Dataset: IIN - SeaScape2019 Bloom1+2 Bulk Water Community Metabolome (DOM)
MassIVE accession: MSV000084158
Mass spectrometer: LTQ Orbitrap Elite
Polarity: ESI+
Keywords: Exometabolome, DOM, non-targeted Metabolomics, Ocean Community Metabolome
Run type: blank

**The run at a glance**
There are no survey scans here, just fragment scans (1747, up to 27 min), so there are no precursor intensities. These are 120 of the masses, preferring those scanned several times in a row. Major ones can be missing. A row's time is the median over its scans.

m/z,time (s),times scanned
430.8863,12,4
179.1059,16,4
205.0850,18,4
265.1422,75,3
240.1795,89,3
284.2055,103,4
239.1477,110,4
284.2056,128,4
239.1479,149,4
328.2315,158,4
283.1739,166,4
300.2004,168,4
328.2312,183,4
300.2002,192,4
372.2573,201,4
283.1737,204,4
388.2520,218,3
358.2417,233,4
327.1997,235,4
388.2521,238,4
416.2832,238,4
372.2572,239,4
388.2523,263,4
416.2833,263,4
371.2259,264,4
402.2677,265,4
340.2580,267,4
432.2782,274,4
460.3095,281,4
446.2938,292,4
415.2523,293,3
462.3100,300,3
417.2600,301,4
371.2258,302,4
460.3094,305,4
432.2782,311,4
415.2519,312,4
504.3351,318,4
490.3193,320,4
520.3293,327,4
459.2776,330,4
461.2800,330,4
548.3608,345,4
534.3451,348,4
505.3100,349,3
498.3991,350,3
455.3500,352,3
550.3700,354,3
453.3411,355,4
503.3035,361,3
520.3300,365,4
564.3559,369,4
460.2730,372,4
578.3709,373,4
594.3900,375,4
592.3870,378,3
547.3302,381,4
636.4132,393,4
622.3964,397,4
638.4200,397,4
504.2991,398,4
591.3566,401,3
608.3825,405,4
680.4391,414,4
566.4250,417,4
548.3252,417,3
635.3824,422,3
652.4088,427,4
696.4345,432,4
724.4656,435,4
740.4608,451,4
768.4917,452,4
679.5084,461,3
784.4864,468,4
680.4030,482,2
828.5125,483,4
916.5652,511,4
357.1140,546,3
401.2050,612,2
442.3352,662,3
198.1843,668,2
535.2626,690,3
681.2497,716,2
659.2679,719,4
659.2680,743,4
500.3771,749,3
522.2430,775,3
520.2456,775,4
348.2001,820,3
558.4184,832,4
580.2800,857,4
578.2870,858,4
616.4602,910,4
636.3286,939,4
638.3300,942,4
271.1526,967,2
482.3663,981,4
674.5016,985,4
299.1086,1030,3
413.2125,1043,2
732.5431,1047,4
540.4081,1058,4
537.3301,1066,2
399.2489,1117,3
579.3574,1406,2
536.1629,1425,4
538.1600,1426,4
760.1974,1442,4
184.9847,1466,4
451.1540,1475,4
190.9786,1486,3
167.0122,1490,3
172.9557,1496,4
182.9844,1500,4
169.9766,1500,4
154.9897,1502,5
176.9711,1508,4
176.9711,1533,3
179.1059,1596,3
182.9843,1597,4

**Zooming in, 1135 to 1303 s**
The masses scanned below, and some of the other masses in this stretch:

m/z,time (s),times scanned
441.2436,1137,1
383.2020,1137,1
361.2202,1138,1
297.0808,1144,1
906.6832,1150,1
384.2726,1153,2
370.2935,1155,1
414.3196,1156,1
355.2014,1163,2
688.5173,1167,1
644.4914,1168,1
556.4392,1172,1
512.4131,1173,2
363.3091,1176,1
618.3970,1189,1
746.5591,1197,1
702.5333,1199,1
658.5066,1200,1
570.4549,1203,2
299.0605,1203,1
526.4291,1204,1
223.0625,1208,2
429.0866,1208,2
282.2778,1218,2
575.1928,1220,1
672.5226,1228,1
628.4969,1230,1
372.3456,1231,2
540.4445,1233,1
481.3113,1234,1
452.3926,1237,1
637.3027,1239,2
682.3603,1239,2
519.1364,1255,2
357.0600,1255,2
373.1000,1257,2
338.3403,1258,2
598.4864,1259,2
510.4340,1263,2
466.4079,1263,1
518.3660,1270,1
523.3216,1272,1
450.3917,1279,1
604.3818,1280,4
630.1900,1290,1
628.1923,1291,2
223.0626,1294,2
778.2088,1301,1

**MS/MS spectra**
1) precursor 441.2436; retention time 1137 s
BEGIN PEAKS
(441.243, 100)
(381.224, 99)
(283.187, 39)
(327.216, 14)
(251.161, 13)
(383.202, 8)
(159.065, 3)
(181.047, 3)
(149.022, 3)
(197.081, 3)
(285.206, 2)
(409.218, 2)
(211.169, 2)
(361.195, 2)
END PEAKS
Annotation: Ion formula probably C21H38NaO8+.
Peaks: 441.243 = C21H38NaO8+ precursor | 383.202 = C18H32NaO7+ (C3H6O lost) | 381.224 = C19H34NaO6+ (C2H4O2 lost) | 327.216 = C18H31O5+ | 283.187 = C14H28NaO4+ | 251.161 = C13H24NaO3+

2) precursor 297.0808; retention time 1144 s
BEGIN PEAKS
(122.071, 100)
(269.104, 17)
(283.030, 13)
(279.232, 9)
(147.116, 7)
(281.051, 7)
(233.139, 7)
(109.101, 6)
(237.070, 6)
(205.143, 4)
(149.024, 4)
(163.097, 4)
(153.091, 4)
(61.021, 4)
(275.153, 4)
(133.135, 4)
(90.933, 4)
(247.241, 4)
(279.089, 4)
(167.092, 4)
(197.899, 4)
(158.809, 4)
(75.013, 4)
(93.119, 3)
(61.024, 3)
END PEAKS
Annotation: Low-mass fragments fit 122.071 C6H8N3+. No confident formula. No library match.

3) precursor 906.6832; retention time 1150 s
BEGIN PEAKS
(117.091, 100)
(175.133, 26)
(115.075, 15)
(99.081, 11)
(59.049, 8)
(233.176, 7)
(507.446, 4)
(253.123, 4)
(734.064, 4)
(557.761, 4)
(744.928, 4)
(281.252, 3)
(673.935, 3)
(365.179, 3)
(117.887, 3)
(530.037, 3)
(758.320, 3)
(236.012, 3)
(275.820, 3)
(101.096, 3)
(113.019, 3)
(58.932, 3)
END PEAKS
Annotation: Low-mass fragments fit 117.091 C6H13O2+, 115.075 C6H11O2+, 99.081 C6H11O+, 59.049 C3H7O+. No confident formula. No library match.

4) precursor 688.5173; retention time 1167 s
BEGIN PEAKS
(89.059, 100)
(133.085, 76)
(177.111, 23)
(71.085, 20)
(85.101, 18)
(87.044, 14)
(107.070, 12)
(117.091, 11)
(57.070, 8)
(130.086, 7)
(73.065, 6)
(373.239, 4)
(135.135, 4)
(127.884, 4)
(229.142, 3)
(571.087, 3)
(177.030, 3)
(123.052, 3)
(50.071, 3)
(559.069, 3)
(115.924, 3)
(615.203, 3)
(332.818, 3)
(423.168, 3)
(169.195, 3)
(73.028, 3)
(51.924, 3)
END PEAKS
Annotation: [M+NH4]+ of C34H70O12; a weak lead is CCCCCCCCCCCCOCCOCCOCCOCCOCCOCCOCCOCCOCCOCCOCCO or something close to it. Class: Organooxygen compounds.
Peaks: 177.111 = C8H17O4+ | 133.085 = C6H13O3+ | 117.091 = C6H13O2+ | 107.070 = C4H11O3+ | 89.059 = C4H9O2+ | 87.044 = C4H7O2+ | 85.101 = C6H13+ | 73.065 = C4H9O+ | 71.085 = C5H11+ | 57.070 = C4H9+

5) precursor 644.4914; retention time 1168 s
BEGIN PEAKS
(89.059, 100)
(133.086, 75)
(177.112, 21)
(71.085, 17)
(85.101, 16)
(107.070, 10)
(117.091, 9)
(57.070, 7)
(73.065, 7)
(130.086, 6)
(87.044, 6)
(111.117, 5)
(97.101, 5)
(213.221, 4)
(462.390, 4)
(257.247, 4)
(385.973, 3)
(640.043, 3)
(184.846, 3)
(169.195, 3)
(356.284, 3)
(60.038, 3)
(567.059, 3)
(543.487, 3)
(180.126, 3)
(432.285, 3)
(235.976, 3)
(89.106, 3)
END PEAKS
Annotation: [M+NH4]+ of C32H66O11; a weak lead is CCCCCCCCCCCCOCCOCCOCCOCCOCCOCCOCCOCCOCCOCCO or something close to it.
Peaks: 257.247 = C16H33O2+ | 213.221 = C14H29O+ | 177.112 = C8H17O4+ | 133.086 = C6H13O3+ | 117.091 = C6H13O2+ | 111.117 = C8H15+ | 107.070 = C4H11O3+ | 97.101 = C7H13+ | 89.059 = C4H9O2+ | 87.044 = C4H7O2+ | 85.101 = C6H13+ | 73.065 = C4H9O+ | 71.085 = C5H11+ | 57.070 = C4H9+

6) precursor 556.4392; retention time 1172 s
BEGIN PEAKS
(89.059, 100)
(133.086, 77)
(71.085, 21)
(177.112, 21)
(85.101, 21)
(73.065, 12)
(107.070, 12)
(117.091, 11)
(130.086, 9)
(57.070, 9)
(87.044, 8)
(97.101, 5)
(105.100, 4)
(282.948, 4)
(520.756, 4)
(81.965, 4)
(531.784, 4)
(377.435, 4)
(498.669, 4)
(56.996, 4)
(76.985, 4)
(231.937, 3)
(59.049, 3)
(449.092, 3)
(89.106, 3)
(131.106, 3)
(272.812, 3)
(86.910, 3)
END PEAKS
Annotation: [M+NH4]+ of C28H58O9; probably Octaethylene glycol monododecyl ether, CCCCCCCCCCCCOCCOCCOCCOCCOCCOCCOCCOCCO or a near isomer. Class: Organooxygen compounds.
Peaks: 177.112 = C8H17O4+ | 133.086 = C6H13O3+ | 117.091 = C6H13O2+ | 107.070 = C4H11O3+ | 97.101 = C7H13+ | 89.059 = C4H9O2+ | 87.044 = C4H7O2+ | 85.101 = C6H13+ | 73.065 = C4H9O+ | 71.085 = C5H11+ | 57.070 = C4H9+

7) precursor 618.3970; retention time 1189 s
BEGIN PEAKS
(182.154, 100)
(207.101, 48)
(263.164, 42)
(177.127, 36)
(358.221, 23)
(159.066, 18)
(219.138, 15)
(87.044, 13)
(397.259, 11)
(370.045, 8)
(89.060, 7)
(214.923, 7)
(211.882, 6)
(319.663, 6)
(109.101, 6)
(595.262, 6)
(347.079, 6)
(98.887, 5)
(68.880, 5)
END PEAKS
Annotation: Ion formula probably C35H56NO8+.
Peaks: 397.259 = C25H35NO3+• | 358.221 = C18H32NO6+ | 263.164 = C16H23O3+ | 219.138 = C14H19O2+ | 207.101 = C12H15O3+ | 182.154 = C11H20NO+ | 177.127 = C12H17O+ | 109.101 = C8H13+ | 87.044 = C4H7O2+

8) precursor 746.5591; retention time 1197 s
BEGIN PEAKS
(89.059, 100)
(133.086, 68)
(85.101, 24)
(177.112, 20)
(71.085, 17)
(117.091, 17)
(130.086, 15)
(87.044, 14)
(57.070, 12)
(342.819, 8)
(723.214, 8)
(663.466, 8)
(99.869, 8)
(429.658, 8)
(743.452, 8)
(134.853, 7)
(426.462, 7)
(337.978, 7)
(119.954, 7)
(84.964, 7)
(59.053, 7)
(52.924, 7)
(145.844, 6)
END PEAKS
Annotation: Ion formula probably C37H80NO13+. The call may need more than this one scan.
Chance of each structure for C37H76O13 [M+NH4]+: CCCCCCCCCCCCCOCCOCCOCCOCCOCCOCCOCCOCCOCCOCCOCCOCCO 17% | none of these 83%
Peaks: 177.112 = C8H17O4+ | 133.086 = C6H13O3+ | 117.091 = C6H13O2+ | 89.059 = C4H9O2+ | 87.044 = C4H7O2+ | 85.101 = C6H13+ | 71.085 = C5H11+ | 57.070 = C4H9+

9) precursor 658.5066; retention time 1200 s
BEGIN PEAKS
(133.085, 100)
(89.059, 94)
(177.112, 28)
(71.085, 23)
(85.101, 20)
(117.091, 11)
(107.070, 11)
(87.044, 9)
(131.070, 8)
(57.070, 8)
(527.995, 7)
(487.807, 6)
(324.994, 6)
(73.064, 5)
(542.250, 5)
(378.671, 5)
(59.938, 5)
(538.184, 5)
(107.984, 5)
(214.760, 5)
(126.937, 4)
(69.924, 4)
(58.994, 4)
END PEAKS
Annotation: [M+NH4]+ of C33H68O11; a weak lead is C13-Alcohol-10-ethoxylate, CCCCCCCCCCCCCOCCOCCOCCOCCOCCOCCOCCOCCOCCOCCO or something close to it.
Chance of each structure for C33H68O11 [M+NH4]+: C13-Alcohol-10-ethoxylate, CCCCCCCCCCCCCOCCOCCOCCOCCOCCOCCOCCOCCOCCOCCO 38% | CC(C)CCCCCCCCCCOCCOCCOCCOCCOCCOCCOCCOCCOCCOCCO 4% | none of these 58%
Peaks: 177.112 = C8H17O4+ | 133.085 = C6H13O3+ | 131.070 = C6H11O3+ | 117.091 = C6H13O2+ | 107.070 = C4H11O3+ | 89.059 = C4H9O2+ | 87.044 = C4H7O2+ | 85.101 = C6H13+ | 73.064 = C4H9O+ | 71.085 = C5H11+ | 57.070 = C4H9+

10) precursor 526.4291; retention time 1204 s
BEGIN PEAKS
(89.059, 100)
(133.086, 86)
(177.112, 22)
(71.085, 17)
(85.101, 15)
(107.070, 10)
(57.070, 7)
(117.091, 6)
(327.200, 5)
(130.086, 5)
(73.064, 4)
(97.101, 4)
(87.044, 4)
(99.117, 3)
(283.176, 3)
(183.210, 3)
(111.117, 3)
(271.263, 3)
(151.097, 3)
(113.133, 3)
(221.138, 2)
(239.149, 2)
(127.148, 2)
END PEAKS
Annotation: [M+NH4]+ of C27H56O8; a weak lead is CCCCCCCCCCCCCOCCOCCOCCOCCOCCOCCOCCO or something close to it.
Peaks: 327.200 = C14H31O8+ | 117.091 = C6H13O2+ | 107.070 = C4H11O3+ | 97.101 = C7H13+ | 85.101 = C6H13+ | 73.064 = C4H9O+ | 71.085 = C5H11+ | 57.070 = C4H9+

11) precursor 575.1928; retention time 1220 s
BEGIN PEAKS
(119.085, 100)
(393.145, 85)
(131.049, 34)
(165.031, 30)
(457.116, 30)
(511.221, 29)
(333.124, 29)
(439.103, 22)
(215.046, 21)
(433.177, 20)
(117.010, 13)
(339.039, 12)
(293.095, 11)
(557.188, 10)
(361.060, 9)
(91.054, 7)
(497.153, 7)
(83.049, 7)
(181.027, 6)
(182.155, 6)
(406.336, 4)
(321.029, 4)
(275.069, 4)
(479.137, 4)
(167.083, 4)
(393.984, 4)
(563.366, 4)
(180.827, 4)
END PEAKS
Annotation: Low-mass fragments fit 119.085 C9H11+, 91.054 C7H7+, 83.049 C5H7O+. No confident formula. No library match.

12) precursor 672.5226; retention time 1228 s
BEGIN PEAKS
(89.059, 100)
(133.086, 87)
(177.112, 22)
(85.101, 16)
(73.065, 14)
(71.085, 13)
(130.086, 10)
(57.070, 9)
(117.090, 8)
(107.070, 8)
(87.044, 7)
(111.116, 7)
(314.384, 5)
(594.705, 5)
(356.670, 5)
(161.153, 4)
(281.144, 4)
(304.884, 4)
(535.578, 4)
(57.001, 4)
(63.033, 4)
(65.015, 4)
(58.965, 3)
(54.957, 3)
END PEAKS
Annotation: [M+NH4]+ of C34H70O11; a weak lead is CCCCCCCCCCCCCCOCCOCCOCCOCCOCCOCCOCCOCCOCCOCCO or something close to it.
Peaks: 177.112 = C8H17O4+ | 161.153 = C9H21O2+ | 133.086 = C6H13O3+ | 117.090 = C6H13O2+ | 111.116 = C8H15+ | 107.070 = C4H11O3+ | 89.059 = C4H9O2+ | 87.044 = C4H7O2+ | 85.101 = C6H13+ | 73.065 = C4H9O+ | 71.085 = C5H11+ | 57.070 = C4H9+

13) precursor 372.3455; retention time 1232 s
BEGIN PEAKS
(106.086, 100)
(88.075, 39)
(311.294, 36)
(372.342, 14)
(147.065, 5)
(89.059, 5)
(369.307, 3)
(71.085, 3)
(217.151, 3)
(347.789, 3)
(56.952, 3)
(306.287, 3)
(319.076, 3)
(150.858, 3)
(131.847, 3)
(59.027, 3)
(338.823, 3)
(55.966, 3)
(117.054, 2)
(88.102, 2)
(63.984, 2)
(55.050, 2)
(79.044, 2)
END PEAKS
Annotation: [M+H]+ of C22H45NO3; probably N,N-bis(2-hydroxyethyl)octadecanamide, CCCCCCCCCCCCCCCCCC(=O)N(CCO)CCO or a near isomer.
Peaks: 372.342 = C22H46NO3+ precursor | 311.294 = C20H39O2+ (C2H7NO lost) | 106.086 = C4H12NO2+ | 88.075 = C4H10NO+

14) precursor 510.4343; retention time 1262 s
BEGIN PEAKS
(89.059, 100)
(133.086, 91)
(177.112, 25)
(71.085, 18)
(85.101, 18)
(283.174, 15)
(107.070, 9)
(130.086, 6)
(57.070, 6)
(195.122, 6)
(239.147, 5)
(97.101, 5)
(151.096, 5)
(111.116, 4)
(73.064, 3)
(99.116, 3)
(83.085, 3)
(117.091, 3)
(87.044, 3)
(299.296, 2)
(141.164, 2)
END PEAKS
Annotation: [M+NH4]+ of C27H56O7; a weak lead is CCCCCCCCCCCCCCCOCCOCCOCCOCCOCCOCCO or something close to it.
Peaks: 283.174 = C12H27O7+ | 239.147 = C10H23O6+ | 195.122 = C8H19O5+ | 151.096 = C6H15O4+ | 107.070 = C4H11O3+ | 97.101 = C7H13+ | 85.101 = C6H13+ | 71.085 = C5H11+ | 57.070 = C4H9+

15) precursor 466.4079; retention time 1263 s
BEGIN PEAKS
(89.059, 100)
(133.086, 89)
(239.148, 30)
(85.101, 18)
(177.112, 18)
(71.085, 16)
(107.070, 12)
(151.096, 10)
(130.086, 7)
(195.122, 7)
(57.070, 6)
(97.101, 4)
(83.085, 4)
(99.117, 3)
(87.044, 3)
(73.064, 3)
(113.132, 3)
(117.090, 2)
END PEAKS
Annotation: [M+NH4]+ of C25H52O6; a weak lead is CCCCCCCCCCCCCCCOCCOCCOCCOCCOCCO or something close to it.
Peaks: 239.148 = C10H23O6+ | 195.122 = C8H19O5+ | 151.096 = C6H15O4+ | 107.070 = C4H11O3+ | 85.101 = C6H13+ | 71.085 = C5H11+ | 57.070 = C4H9+

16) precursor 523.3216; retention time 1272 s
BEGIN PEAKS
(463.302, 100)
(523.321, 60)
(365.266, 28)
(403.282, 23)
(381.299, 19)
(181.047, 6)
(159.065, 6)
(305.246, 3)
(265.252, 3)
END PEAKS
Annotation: Ion C27H48NaO8+, likely [M+Na]+ of C27H48O8; structure open.
Peaks: 523.321 = C27H48NaO8+ precursor | 463.302 = C25H44NaO6+ (C2H4O2 lost) | 403.282 = C23H40NaO4+ | 381.299 = C23H41O4+ | 365.266 = C20H38NaO4+ | 181.047 = C7H10NaO4+ | 159.065 = C7H11O4+

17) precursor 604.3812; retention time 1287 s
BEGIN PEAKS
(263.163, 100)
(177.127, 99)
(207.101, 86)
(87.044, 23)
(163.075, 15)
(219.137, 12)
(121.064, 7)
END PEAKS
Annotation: Likely Cc1cc(CCC(=O)OCCOCCOCCOC(=O)CCc2cc(C)c(O)c(C(C)(C)C)c2)cc(C(C)(C)C)c1O (C34H50O8, [M+NH4]+). Class: Benzene and substituted derivatives.
Chance of each structure for C34H50O8 [M+NH4]+: Cc1cc(CCC(=O)OCCOCCOCCOC(=O)CCc2cc(C)c(O)c(C(C)(C)C)c2)cc(C(C)(C)C)c1O 85% | none of these 15%
Peaks: 263.163 = C16H23O3+ from *CCOC(=O)CCc1cc(C)c(O)c(C(C)(C)C)c1 | 219.137 = C14H19O2+ from *C(=O)CCc1cc(C)c(O)c(C(C)(C)C)c1 | 207.101 = C12H15O3+ | 177.127 = C12H17O+ from *Cc1cc(C)c(O)c(C(C)(C)C)c1 | 163.075 = C10H11O2+ | 121.064 = C8H9O+ | 87.044 = C4H7O2+

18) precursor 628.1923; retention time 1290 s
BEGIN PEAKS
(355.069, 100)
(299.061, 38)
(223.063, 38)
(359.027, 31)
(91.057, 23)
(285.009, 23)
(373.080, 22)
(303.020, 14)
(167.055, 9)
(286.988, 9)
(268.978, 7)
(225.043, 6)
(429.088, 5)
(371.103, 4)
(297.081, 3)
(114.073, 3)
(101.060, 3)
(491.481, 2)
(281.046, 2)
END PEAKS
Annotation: Reads as siloxane background ion.

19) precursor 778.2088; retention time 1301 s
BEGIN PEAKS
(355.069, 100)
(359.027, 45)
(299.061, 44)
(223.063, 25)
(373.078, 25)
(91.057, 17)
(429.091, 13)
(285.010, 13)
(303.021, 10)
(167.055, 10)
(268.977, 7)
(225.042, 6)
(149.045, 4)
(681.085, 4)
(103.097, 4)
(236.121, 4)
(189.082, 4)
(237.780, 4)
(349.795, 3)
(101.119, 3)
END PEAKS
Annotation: Reads as siloxane background ion.

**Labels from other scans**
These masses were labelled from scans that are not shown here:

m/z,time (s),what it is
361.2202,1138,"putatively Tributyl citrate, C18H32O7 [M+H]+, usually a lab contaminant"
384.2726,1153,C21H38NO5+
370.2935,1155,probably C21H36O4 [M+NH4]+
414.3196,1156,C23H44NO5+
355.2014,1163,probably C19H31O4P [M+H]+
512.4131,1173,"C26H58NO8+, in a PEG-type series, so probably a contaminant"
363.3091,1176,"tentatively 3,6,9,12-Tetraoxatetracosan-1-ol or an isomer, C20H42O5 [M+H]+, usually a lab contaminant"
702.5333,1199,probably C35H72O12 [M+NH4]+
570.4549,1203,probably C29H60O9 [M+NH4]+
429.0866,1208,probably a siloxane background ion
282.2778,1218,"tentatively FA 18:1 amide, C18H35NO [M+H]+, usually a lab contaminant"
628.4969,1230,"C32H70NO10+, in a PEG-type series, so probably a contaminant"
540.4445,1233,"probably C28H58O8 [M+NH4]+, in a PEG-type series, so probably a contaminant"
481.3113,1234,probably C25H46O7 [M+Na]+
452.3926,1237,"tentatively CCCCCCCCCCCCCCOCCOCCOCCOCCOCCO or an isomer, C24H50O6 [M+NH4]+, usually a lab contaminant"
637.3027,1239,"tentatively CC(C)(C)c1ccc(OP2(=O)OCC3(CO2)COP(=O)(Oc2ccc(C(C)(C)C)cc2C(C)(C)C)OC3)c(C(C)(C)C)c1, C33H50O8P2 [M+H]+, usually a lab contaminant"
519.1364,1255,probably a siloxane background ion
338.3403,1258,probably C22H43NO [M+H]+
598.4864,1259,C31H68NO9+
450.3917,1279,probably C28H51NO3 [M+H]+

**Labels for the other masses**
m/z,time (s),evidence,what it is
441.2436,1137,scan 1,tentatively C21H38NaO8+
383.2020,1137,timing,"probably [M+Na]+ of the molecule that gives 361.2202 (putatively Tributyl citrate), usually a lab contaminant"
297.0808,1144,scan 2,unknown
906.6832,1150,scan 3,unknown
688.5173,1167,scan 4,"tentatively CCCCCCCCCCCCOCCOCCOCCOCCOCCOCCOCCOCCOCCOCCOCCO or an isomer, C34H70O12 [M+NH4]+, usually a lab contaminant"
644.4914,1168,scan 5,"tentatively CCCCCCCCCCCCOCCOCCOCCOCCOCCOCCOCCOCCOCCOCCO or an isomer, C32H66O11 [M+NH4]+, usually a lab contaminant"
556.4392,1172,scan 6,"likely Octaethylene glycol monododecyl ether or an isomer, C28H58O9 [M+NH4]+, usually a lab contaminant"
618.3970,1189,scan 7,tentatively C35H56NO8+
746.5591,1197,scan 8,tentatively C37H80NO13+
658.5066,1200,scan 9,"tentatively C13-Alcohol-10-ethoxylate or an isomer, C33H68O11 [M+NH4]+, usually a lab contaminant"
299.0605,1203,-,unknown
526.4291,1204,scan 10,"tentatively CCCCCCCCCCCCCOCCOCCOCCOCCOCCOCCOCCO or an isomer, C27H56O8 [M+NH4]+, usually a lab contaminant"
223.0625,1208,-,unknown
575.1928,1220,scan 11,unknown
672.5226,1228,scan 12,"tentatively CCCCCCCCCCCCCCOCCOCCOCCOCCOCCOCCOCCOCCOCCOCCO or an isomer, C34H70O11 [M+NH4]+, usually a lab contaminant"
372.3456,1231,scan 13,"likely N,N-bis(2-hydroxyethyl)octadecanamide or an isomer, C22H45NO3 [M+H]+, usually a lab contaminant"
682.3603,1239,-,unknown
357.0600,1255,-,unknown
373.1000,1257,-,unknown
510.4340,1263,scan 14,"tentatively CCCCCCCCCCCCCCCOCCOCCOCCOCCOCCOCCO or an isomer, C27H56O7 [M+NH4]+, usually a lab contaminant"
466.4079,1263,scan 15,"tentatively CCCCCCCCCCCCCCCOCCOCCOCCOCCOCCO or an isomer, C25H52O6 [M+NH4]+, usually a lab contaminant"
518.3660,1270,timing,probably [M+NH4]+ of the molecule that gives 523.3216 (C27H48O8)
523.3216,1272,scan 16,probably C27H48O8 [M+Na]+
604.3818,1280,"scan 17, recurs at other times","likely Cc1cc(CCC(=O)OCCOCCOCCOC(=O)CCc2cc(C)c(O)c(C(C)(C)C)c2)cc(C(C)(C)C)c1O, C34H50O8 [M+NH4]+, usually a lab contaminant (perhaps background, or a peak's tail)"
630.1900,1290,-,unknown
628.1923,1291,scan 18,probably a siloxane background ion
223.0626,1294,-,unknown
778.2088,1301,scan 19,probably a siloxane background ion

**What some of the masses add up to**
- At 1138 s, 2 masses probably come from one molecule, putatively Tributyl citrate (C18H32O7), usually a lab contaminant: 361.2202 [M+H]+ and 383.2020 [M+Na]+.
- At 1272 s, 2 masses probably come from one molecule, C27H48O8: 523.3216 [M+Na]+ and 518.3660 [M+NH4]+.